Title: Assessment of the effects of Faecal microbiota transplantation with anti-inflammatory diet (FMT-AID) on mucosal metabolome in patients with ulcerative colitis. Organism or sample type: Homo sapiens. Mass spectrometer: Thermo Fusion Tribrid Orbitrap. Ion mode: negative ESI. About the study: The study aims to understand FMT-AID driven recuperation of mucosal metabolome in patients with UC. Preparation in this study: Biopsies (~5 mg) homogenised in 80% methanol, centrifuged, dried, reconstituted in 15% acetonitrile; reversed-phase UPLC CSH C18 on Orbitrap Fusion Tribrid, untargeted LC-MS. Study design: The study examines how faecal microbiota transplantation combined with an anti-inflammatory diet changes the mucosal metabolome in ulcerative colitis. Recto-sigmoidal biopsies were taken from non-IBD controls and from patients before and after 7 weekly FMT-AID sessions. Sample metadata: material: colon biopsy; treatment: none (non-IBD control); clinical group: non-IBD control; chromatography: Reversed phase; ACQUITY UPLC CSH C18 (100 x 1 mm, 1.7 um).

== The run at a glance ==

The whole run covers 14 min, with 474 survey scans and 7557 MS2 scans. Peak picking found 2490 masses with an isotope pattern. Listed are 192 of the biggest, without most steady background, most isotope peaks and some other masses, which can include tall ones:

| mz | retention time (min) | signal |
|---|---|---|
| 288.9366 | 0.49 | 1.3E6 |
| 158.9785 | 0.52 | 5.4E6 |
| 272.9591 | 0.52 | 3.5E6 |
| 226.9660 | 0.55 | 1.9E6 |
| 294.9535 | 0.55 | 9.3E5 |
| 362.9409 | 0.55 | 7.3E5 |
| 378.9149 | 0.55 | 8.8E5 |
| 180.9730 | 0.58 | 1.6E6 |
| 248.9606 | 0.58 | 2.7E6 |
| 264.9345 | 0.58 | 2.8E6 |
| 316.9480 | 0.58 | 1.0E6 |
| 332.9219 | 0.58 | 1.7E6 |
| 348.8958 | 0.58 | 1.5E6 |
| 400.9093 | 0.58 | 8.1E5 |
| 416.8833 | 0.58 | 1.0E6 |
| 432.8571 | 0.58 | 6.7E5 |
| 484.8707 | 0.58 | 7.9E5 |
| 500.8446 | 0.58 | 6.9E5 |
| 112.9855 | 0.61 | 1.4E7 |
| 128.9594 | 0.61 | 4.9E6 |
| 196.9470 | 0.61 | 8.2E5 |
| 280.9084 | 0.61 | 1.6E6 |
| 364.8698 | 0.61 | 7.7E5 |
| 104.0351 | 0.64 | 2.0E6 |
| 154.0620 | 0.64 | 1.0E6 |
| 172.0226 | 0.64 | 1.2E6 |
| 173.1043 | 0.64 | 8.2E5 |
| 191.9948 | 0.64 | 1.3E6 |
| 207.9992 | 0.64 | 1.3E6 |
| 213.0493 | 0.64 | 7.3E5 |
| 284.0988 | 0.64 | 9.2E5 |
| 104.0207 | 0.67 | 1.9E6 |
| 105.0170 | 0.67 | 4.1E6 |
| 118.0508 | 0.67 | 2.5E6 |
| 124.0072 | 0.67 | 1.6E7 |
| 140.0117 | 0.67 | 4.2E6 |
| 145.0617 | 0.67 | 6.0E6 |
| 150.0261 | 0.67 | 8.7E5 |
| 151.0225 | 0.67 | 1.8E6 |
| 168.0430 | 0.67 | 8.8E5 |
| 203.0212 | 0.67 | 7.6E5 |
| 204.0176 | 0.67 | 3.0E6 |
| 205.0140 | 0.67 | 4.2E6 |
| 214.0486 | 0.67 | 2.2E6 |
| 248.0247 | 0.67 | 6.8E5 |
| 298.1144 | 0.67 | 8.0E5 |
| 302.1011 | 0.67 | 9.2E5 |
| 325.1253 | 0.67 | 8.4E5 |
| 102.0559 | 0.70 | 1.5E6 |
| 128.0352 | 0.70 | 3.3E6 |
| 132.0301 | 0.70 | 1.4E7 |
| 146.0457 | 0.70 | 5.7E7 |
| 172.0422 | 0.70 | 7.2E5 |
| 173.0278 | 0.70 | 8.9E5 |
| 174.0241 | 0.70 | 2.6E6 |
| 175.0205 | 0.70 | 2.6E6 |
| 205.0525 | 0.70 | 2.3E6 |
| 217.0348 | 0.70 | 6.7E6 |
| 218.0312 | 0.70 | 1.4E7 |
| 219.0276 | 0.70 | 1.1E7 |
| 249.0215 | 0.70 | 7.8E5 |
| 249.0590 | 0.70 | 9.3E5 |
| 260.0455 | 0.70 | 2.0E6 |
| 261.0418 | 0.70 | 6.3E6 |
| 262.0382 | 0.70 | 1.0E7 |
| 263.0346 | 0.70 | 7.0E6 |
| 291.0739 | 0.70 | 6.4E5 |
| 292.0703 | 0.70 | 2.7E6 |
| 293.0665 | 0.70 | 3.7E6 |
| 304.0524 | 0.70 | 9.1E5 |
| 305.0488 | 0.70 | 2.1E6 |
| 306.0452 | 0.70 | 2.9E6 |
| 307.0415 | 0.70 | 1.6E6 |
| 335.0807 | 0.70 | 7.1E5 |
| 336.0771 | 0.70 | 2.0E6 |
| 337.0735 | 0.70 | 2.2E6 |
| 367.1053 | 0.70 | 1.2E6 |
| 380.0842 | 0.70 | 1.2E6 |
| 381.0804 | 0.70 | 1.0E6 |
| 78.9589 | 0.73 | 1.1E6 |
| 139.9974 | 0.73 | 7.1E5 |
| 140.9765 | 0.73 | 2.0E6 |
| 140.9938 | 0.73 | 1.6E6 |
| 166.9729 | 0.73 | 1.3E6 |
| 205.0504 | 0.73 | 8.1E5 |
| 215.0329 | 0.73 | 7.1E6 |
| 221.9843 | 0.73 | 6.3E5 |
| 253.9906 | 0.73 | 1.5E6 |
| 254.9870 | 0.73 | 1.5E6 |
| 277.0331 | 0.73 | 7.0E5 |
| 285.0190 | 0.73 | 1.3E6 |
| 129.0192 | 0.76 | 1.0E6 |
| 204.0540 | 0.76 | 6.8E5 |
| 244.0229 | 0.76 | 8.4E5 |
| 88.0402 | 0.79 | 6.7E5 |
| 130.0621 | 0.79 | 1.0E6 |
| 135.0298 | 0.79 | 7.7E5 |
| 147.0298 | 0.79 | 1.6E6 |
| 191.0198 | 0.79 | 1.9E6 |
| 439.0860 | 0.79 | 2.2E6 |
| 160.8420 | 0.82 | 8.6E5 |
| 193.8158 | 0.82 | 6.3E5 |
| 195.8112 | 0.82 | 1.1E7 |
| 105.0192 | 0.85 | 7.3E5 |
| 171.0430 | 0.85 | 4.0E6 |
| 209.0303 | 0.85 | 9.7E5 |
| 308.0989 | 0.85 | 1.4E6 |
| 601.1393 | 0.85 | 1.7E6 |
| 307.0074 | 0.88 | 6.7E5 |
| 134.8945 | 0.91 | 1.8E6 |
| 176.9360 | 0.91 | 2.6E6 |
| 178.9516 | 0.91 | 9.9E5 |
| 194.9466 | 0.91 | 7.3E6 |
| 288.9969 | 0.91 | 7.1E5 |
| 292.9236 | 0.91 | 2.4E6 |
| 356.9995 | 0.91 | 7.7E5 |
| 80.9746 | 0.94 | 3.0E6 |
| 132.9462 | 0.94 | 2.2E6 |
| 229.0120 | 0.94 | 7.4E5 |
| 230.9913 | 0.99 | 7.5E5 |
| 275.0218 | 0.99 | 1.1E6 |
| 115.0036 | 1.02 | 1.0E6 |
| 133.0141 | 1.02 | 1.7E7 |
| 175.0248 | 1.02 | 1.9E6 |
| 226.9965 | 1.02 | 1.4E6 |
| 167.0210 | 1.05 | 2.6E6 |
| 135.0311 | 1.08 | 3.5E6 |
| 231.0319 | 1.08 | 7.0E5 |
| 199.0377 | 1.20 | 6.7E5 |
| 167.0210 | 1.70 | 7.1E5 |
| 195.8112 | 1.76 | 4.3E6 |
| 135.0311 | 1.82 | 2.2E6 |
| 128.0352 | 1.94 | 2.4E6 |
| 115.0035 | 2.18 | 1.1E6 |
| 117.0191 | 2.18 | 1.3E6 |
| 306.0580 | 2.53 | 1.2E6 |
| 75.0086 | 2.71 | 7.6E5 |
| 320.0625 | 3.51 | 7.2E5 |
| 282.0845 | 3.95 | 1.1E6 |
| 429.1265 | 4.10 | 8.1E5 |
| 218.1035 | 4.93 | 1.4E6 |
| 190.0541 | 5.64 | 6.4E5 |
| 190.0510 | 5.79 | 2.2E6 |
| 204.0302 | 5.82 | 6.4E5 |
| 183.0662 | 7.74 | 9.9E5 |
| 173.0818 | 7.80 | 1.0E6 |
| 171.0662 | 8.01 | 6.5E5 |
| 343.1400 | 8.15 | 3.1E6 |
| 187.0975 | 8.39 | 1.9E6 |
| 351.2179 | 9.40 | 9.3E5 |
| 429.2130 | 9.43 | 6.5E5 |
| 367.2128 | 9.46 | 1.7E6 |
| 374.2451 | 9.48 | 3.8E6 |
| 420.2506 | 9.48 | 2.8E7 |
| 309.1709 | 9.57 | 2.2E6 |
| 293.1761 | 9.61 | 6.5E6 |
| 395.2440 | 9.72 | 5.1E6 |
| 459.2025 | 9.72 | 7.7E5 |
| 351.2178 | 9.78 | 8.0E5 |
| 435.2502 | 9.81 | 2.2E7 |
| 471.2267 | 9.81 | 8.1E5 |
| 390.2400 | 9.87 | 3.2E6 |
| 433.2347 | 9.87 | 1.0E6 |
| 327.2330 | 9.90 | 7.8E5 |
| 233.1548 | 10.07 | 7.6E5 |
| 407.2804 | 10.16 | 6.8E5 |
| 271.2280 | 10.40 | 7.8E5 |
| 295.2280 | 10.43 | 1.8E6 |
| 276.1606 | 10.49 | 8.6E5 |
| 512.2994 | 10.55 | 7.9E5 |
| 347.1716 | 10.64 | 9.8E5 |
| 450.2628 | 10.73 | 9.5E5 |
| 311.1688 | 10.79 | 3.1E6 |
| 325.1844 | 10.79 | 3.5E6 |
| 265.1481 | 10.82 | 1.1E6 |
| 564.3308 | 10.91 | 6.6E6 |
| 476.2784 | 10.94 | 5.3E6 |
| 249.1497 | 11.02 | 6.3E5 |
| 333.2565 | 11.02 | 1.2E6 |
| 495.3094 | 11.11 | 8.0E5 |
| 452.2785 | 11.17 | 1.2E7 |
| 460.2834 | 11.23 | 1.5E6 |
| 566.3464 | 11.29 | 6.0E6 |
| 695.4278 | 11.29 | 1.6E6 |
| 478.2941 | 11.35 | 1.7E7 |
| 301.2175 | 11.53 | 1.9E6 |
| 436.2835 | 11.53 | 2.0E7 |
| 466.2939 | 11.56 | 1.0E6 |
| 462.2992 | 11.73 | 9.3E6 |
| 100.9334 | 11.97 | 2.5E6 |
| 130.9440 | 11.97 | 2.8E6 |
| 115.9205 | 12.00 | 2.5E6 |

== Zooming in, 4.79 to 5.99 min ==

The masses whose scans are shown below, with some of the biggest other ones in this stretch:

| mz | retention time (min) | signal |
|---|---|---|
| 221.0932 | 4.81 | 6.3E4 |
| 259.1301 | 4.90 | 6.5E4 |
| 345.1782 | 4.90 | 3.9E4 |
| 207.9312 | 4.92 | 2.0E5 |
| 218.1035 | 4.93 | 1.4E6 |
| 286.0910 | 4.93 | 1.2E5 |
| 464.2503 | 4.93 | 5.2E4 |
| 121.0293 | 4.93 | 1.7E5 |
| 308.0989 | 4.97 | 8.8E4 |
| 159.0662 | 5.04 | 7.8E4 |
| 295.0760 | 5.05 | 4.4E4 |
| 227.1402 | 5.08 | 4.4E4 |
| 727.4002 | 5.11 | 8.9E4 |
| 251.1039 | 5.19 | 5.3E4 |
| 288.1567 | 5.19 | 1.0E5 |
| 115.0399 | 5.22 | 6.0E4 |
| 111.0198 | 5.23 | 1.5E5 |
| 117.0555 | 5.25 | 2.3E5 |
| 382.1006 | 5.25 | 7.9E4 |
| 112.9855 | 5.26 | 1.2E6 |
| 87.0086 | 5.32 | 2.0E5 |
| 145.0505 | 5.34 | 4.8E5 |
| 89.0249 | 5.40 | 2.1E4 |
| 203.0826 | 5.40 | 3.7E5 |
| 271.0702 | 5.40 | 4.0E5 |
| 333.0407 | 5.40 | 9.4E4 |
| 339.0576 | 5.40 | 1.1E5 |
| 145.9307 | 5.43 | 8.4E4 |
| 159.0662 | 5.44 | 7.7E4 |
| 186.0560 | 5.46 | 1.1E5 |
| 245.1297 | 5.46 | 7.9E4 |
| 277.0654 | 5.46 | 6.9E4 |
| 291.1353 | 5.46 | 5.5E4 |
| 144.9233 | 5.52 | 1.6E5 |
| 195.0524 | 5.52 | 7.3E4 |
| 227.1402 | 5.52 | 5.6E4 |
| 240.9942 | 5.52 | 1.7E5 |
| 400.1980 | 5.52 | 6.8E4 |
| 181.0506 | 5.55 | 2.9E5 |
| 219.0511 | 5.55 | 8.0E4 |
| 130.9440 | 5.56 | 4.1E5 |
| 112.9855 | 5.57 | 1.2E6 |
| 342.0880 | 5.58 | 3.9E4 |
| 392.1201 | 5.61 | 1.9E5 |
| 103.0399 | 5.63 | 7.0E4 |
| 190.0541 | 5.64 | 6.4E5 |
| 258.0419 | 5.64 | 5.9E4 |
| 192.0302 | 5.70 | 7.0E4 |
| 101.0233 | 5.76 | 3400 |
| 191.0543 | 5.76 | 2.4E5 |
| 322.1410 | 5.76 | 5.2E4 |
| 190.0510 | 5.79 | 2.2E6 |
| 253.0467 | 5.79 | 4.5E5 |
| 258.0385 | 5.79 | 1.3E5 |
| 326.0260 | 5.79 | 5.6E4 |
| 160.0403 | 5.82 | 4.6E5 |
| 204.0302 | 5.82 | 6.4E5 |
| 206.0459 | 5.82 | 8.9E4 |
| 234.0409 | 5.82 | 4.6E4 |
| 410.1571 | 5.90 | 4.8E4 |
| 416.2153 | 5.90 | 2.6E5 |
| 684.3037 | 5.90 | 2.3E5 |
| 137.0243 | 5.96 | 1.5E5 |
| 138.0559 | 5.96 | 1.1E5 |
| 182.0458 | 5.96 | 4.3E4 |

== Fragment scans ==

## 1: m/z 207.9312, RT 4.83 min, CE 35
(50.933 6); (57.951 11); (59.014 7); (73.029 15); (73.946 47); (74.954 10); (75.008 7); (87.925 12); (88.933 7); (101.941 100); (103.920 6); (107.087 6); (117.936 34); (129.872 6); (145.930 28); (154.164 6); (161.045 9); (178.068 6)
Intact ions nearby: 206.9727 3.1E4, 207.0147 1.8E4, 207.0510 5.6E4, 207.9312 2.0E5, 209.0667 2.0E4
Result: Reads as inorganic or metal-containing ion. (p = 0.80)

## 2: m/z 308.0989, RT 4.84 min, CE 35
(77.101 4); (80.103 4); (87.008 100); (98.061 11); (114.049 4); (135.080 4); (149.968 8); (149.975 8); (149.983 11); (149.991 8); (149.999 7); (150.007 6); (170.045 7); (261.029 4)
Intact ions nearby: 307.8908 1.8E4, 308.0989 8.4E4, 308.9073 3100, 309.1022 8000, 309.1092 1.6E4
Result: [M-H]- of C11H19NO9; best candidate, uncertain: N-acetylneuraminate, CC(=O)NC1C(O)CC(O)(C(=O)O)OC1C(O)C(O)CO. (p = 0.67).
Peaks: 87.008 = C3H3O3- | 98.061 = C5H8NO- | 149.968 = C2NO7- (C9H18O2 lost) | 170.045 = C7H8NO4- (C4H10O5 lost)
Ranked candidates for C11H19NO9 [M-H]-: N-acetylneuraminate, CC(=O)NC1C(O)CC(O)(C(=O)O)OC1C(O)C(O)CO: 0.67 | Aceneuramic acid, CC(=O)NC(C(O)CC(=O)C(=O)O)C(O)C(O)C(O)CO: 0.06 | something else: 0.27

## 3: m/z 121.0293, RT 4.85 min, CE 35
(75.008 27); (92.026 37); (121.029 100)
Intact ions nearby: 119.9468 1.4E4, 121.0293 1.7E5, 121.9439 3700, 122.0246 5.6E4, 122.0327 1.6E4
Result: Tentatively 3-Hydroxybenzaldehyde, O=Cc1cccc(O)c1 or a related isomer (C7H6O2, [M-H]-). (p = 0.52).
Peaks: 92.026 = C6H4O-• | 121.029 = C7H5O2- (precursor)
Ranked candidates for C7H6O2 [M-H]-: 3-Hydroxybenzaldehyde, O=Cc1cccc(O)c1: 0.29 | 4-hydroxybenzaldehyde, O=Cc1ccc(O)cc1: 0.29 | 3-(hydroxymethylidene)cyclopenta-1,4-diene-1-carbaldehyde, O=CC1=CC(=CO)C=C1: 0.03 | something else: 0.39

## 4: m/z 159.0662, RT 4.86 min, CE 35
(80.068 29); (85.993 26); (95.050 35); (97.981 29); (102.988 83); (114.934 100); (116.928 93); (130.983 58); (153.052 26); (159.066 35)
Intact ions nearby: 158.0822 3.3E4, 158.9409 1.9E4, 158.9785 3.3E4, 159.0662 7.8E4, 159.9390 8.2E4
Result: The ion is C7H11O4-. A better scan would help confirm this. Some main peaks are unassigned, so the spectrum may be mixed.

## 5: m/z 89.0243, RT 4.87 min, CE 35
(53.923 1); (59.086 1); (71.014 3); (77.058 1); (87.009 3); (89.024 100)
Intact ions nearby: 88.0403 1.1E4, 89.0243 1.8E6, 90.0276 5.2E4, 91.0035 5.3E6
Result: C3H5O3-; most likely C3H6O3 as [M-H]-. No structure assigned.

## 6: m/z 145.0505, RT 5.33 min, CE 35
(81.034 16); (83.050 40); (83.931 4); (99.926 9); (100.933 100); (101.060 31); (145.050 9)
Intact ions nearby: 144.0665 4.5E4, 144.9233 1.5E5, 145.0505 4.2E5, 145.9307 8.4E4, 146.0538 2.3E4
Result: The ion is C6H9O4-. Some main peaks are unassigned, so the spectrum may be mixed.

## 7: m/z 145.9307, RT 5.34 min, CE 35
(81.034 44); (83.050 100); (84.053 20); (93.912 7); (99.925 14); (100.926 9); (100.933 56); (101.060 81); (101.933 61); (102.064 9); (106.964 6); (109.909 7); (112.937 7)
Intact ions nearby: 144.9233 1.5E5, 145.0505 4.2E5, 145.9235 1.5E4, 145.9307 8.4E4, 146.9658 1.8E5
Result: Reads as inorganic or metal-containing ion. A better scan would help confirm this. (p = 0.78)

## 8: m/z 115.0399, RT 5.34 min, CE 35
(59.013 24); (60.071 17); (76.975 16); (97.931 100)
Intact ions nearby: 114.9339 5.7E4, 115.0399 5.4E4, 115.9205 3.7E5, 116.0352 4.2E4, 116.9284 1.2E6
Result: The ion is C5H7O3-. A better scan would help confirm this. Some main peaks are unassigned, so the spectrum may be mixed. The spectrum may be mixed.

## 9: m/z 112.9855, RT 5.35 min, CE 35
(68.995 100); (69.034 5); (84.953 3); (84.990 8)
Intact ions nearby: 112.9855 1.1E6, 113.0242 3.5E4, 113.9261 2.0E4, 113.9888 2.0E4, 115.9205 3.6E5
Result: [M-H]- of C2HF3O2, probably Trifluoroacetic acid, O=C(O)C(F)(F)F. (p = 0.81). Class: Carboxylic acids and derivatives.
Peaks: 68.995 = CF3- (CO2 lost) | 84.990 = CF3O- (CO lost)
Ranked candidates for C2HF3O2 [M-H]-: Trifluoroacetic acid, O=C(O)C(F)(F)F: 0.81 | something else: 0.19

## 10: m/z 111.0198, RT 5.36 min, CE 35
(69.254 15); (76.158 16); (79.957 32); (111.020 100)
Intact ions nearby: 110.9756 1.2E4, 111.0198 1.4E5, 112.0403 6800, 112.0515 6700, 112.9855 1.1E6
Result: Ion formula probably C4H3N2O2-. Possibly formed in the source.

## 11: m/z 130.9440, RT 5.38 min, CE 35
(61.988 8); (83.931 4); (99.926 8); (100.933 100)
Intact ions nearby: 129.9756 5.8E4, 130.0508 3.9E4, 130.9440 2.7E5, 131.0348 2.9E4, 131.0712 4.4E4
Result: Reads as inorganic or metal-containing ion. (p = 0.80)

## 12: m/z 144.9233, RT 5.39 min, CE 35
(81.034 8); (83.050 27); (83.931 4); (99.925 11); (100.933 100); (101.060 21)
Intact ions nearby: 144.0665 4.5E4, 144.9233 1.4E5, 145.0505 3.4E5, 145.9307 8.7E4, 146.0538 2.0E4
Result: Reads as inorganic or metal-containing ion. (p = 0.80) The spectrum may be mixed.

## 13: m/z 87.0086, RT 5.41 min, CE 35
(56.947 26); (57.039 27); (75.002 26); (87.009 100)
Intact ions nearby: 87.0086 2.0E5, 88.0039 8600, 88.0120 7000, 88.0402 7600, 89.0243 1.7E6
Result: The ion is C3H3O3-. Possibly formed in the source.

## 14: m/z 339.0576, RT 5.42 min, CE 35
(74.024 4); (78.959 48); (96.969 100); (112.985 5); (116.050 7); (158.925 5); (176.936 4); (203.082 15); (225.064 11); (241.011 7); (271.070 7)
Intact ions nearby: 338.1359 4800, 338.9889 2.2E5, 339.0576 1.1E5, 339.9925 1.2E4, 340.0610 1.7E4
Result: Reads as inorganic or metal-containing ion. A better scan would help confirm this. (p = 0.78) The spectrum may be mixed.

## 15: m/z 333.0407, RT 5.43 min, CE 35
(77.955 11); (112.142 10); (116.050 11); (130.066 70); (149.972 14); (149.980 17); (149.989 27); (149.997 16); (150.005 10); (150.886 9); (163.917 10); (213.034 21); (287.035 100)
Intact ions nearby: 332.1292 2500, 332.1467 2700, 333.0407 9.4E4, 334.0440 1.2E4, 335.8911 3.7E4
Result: Mass differences fit CH2O2 to 287.035. Candidate ion formulas, none certain: C11H15N2O6P2- 0.24. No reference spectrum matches.

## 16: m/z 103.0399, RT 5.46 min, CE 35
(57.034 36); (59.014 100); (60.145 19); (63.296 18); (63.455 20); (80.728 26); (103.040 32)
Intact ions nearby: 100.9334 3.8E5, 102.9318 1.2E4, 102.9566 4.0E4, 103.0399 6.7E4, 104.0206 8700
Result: The ion is C4H7O3-. (p = 1.00) The spectrum may be mixed.
Peaks: 57.034 = C3H5O- (CH2O2 lost) | 59.014 = C2H3O2- (C2H4O lost) | 103.040 = C4H7O3- (precursor)

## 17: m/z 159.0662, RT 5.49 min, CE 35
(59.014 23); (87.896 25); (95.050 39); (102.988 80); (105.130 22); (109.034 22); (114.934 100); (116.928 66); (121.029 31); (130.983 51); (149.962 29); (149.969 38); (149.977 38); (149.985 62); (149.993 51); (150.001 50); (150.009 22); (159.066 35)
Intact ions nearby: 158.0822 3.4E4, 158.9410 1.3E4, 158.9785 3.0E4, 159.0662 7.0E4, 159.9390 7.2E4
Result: Ion formula probably C7H11O4-. A better scan would help confirm this. Some main peaks are unassigned, so the spectrum may be mixed.

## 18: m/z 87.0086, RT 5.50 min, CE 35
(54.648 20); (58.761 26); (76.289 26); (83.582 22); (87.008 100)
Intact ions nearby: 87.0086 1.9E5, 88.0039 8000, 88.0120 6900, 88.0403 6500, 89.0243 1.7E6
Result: The ion is C3H3O3-. Possibly formed in the source.

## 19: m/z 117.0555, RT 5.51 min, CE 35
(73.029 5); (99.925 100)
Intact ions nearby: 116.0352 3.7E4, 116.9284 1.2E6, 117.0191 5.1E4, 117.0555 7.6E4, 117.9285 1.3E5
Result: The ion is C5H9O3-. A better scan would help confirm this. Some main peaks are unassigned, so the spectrum may be mixed. The spectrum may be mixed.

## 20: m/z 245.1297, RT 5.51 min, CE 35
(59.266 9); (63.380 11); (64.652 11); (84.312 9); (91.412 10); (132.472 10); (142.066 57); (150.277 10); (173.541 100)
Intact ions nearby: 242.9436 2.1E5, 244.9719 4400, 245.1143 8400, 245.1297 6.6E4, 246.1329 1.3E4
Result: The ion is C14H17N2O2-. A better scan would help confirm this. Some main peaks are unassigned, so the spectrum may be mixed.

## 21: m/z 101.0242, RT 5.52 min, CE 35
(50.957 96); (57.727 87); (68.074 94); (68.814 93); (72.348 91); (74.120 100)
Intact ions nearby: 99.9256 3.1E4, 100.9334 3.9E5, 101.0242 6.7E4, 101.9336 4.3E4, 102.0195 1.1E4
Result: The ion is C4H5O3-. A better scan would help confirm this. Some main peaks are unassigned, so the spectrum may be mixed. The spectrum may be mixed.

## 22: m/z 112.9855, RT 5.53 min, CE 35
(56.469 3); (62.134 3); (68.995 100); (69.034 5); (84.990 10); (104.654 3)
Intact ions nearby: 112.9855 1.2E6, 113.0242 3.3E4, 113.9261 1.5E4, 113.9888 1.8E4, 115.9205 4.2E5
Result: [M-H]- of C2HF3O2, probably Trifluoroacetic acid, O=C(O)C(F)(F)F. (p = 0.81). Class: Carboxylic acids and derivatives.
Peaks: 68.995 = CF3- (CO2 lost) | 84.990 = CF3O- (CO lost)
Ranked candidates for C2HF3O2 [M-H]-: Trifluoroacetic acid, O=C(O)C(F)(F)F: 0.81 | something else: 0.19

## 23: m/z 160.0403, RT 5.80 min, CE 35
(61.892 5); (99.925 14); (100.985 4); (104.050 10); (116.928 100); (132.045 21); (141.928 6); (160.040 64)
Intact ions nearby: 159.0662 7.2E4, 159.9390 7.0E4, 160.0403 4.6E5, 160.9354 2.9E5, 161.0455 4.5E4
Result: Ion formula probably C9H6NO2-. A better scan would help confirm this. Some main peaks are unassigned, so the spectrum may be mixed.

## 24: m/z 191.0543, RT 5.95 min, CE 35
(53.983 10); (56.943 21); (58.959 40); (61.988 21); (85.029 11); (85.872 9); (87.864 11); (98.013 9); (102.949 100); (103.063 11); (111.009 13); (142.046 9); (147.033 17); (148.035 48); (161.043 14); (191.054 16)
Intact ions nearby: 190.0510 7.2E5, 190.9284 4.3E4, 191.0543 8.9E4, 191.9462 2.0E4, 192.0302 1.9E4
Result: Ion formula probably C10H8NO3-. The selected precursor is its M+1 isotope peak.

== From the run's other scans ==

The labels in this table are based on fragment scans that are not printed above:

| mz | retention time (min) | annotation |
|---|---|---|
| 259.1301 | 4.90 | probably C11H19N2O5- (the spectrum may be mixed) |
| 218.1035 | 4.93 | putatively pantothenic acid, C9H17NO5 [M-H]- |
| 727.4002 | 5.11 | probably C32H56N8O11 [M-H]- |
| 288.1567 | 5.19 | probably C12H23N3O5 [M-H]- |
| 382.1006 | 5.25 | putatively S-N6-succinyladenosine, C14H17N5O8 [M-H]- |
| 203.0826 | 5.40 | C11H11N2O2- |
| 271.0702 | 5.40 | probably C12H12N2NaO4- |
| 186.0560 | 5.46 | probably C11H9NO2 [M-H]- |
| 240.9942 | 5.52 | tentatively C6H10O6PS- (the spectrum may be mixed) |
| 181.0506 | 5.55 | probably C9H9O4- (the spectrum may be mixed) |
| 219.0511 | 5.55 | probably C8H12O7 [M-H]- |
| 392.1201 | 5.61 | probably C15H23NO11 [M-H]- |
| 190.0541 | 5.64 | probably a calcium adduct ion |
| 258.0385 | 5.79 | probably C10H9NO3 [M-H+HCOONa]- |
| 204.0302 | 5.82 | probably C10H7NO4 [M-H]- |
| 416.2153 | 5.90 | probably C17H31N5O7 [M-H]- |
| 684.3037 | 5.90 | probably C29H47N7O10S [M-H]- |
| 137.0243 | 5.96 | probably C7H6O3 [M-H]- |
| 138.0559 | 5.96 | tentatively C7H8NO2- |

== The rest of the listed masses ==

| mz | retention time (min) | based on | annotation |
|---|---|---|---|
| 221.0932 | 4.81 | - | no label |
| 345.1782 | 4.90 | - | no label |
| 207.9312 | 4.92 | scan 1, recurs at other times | probably an inorganic or metal-containing ion (perhaps background, or a peak's tail) |
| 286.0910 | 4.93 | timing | probably [M-H+HCOONa]- of the molecule that gives 218.1035 (putatively pantothenic acid) |
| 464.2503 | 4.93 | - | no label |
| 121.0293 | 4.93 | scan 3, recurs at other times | tentatively 3-Hydroxybenzaldehyde or an isomer, C7H6O2 [M-H]- (perhaps background, or a peak's tail) |
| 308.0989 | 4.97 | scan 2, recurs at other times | tentatively N-acetylneuraminate, C11H19NO9 [M-H]- (perhaps background, or a peak's tail) |
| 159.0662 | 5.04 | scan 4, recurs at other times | probably C7H11O4- (the spectrum may be mixed) (perhaps background, or a peak's tail) |
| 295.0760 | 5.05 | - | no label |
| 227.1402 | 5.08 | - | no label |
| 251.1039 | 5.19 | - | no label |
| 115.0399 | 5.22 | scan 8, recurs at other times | probably C5H7O3- (the spectrum may be mixed) (perhaps background, or a peak's tail) |
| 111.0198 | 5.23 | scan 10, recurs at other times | tentatively C4H3N2O2- (perhaps background, or a peak's tail) |
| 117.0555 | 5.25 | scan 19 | probably C5H9O3- (the spectrum may be mixed) |
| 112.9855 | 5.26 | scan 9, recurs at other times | likely Trifluoroacetic acid, C2HF3O2 [M-H]-, usually a lab contaminant (perhaps background, or a peak's tail) |
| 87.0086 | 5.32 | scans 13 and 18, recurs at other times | probably C3H3O3- (perhaps background, or a peak's tail) |
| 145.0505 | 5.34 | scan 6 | probably C6H9O4- (the spectrum may be mixed) |
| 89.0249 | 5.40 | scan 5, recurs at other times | probably C3H6O3 [M-H]- (perhaps background, or a peak's tail) |
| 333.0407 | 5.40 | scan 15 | no label |
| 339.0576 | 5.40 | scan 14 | probably an inorganic or metal-containing ion |
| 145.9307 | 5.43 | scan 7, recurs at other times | probably an inorganic or metal-containing ion (perhaps background, or a peak's tail) |
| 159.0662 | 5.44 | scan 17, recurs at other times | tentatively C7H11O4- (the spectrum may be mixed) (perhaps background, or a peak's tail) |
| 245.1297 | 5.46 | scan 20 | probably C14H17N2O2- (the spectrum may be mixed) |
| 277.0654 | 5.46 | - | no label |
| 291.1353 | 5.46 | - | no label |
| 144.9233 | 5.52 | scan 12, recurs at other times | probably an inorganic or metal-containing ion (perhaps background, or a peak's tail) |
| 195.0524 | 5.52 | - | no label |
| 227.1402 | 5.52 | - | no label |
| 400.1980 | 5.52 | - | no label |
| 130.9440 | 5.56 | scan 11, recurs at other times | probably an inorganic or metal-containing ion (perhaps background, or a peak's tail) |
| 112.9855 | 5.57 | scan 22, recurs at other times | likely Trifluoroacetic acid, C2HF3O2 [M-H]-, usually a lab contaminant (perhaps background, or a peak's tail) |
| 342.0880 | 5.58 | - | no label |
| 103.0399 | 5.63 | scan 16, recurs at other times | C4H7O3- (the spectrum may be mixed) (perhaps background, or a peak's tail) |
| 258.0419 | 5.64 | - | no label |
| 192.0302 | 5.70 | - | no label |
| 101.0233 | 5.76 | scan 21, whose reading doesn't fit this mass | no label |
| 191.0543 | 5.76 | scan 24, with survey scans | probably an isotope peak of 190.0510 |
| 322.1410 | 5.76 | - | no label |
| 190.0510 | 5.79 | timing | probably [M-H]- of the molecule that gives 258.0385 (C10H9NO3) |
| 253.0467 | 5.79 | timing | probably [M+NO3]- of the molecule that gives 258.0385 (C10H9NO3) |
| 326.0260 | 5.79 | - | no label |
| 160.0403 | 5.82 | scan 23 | tentatively C9H6NO2- (the spectrum may be mixed) |
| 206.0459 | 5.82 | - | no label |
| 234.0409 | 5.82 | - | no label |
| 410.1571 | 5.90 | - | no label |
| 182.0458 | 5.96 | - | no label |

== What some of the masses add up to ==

- At 4.93 min, 2 masses probably come from one molecule, putatively pantothenic acid (C9H17NO5): 218.1035 [M-H]- and 286.0910 [M-H+HCOONa]-.
- At 5.79 min, 3 masses probably come from one molecule, C10H9NO3: 258.0385 [M-H+HCOONa]-, 190.0510 [M-H]- and 253.0467 [M+NO3]-.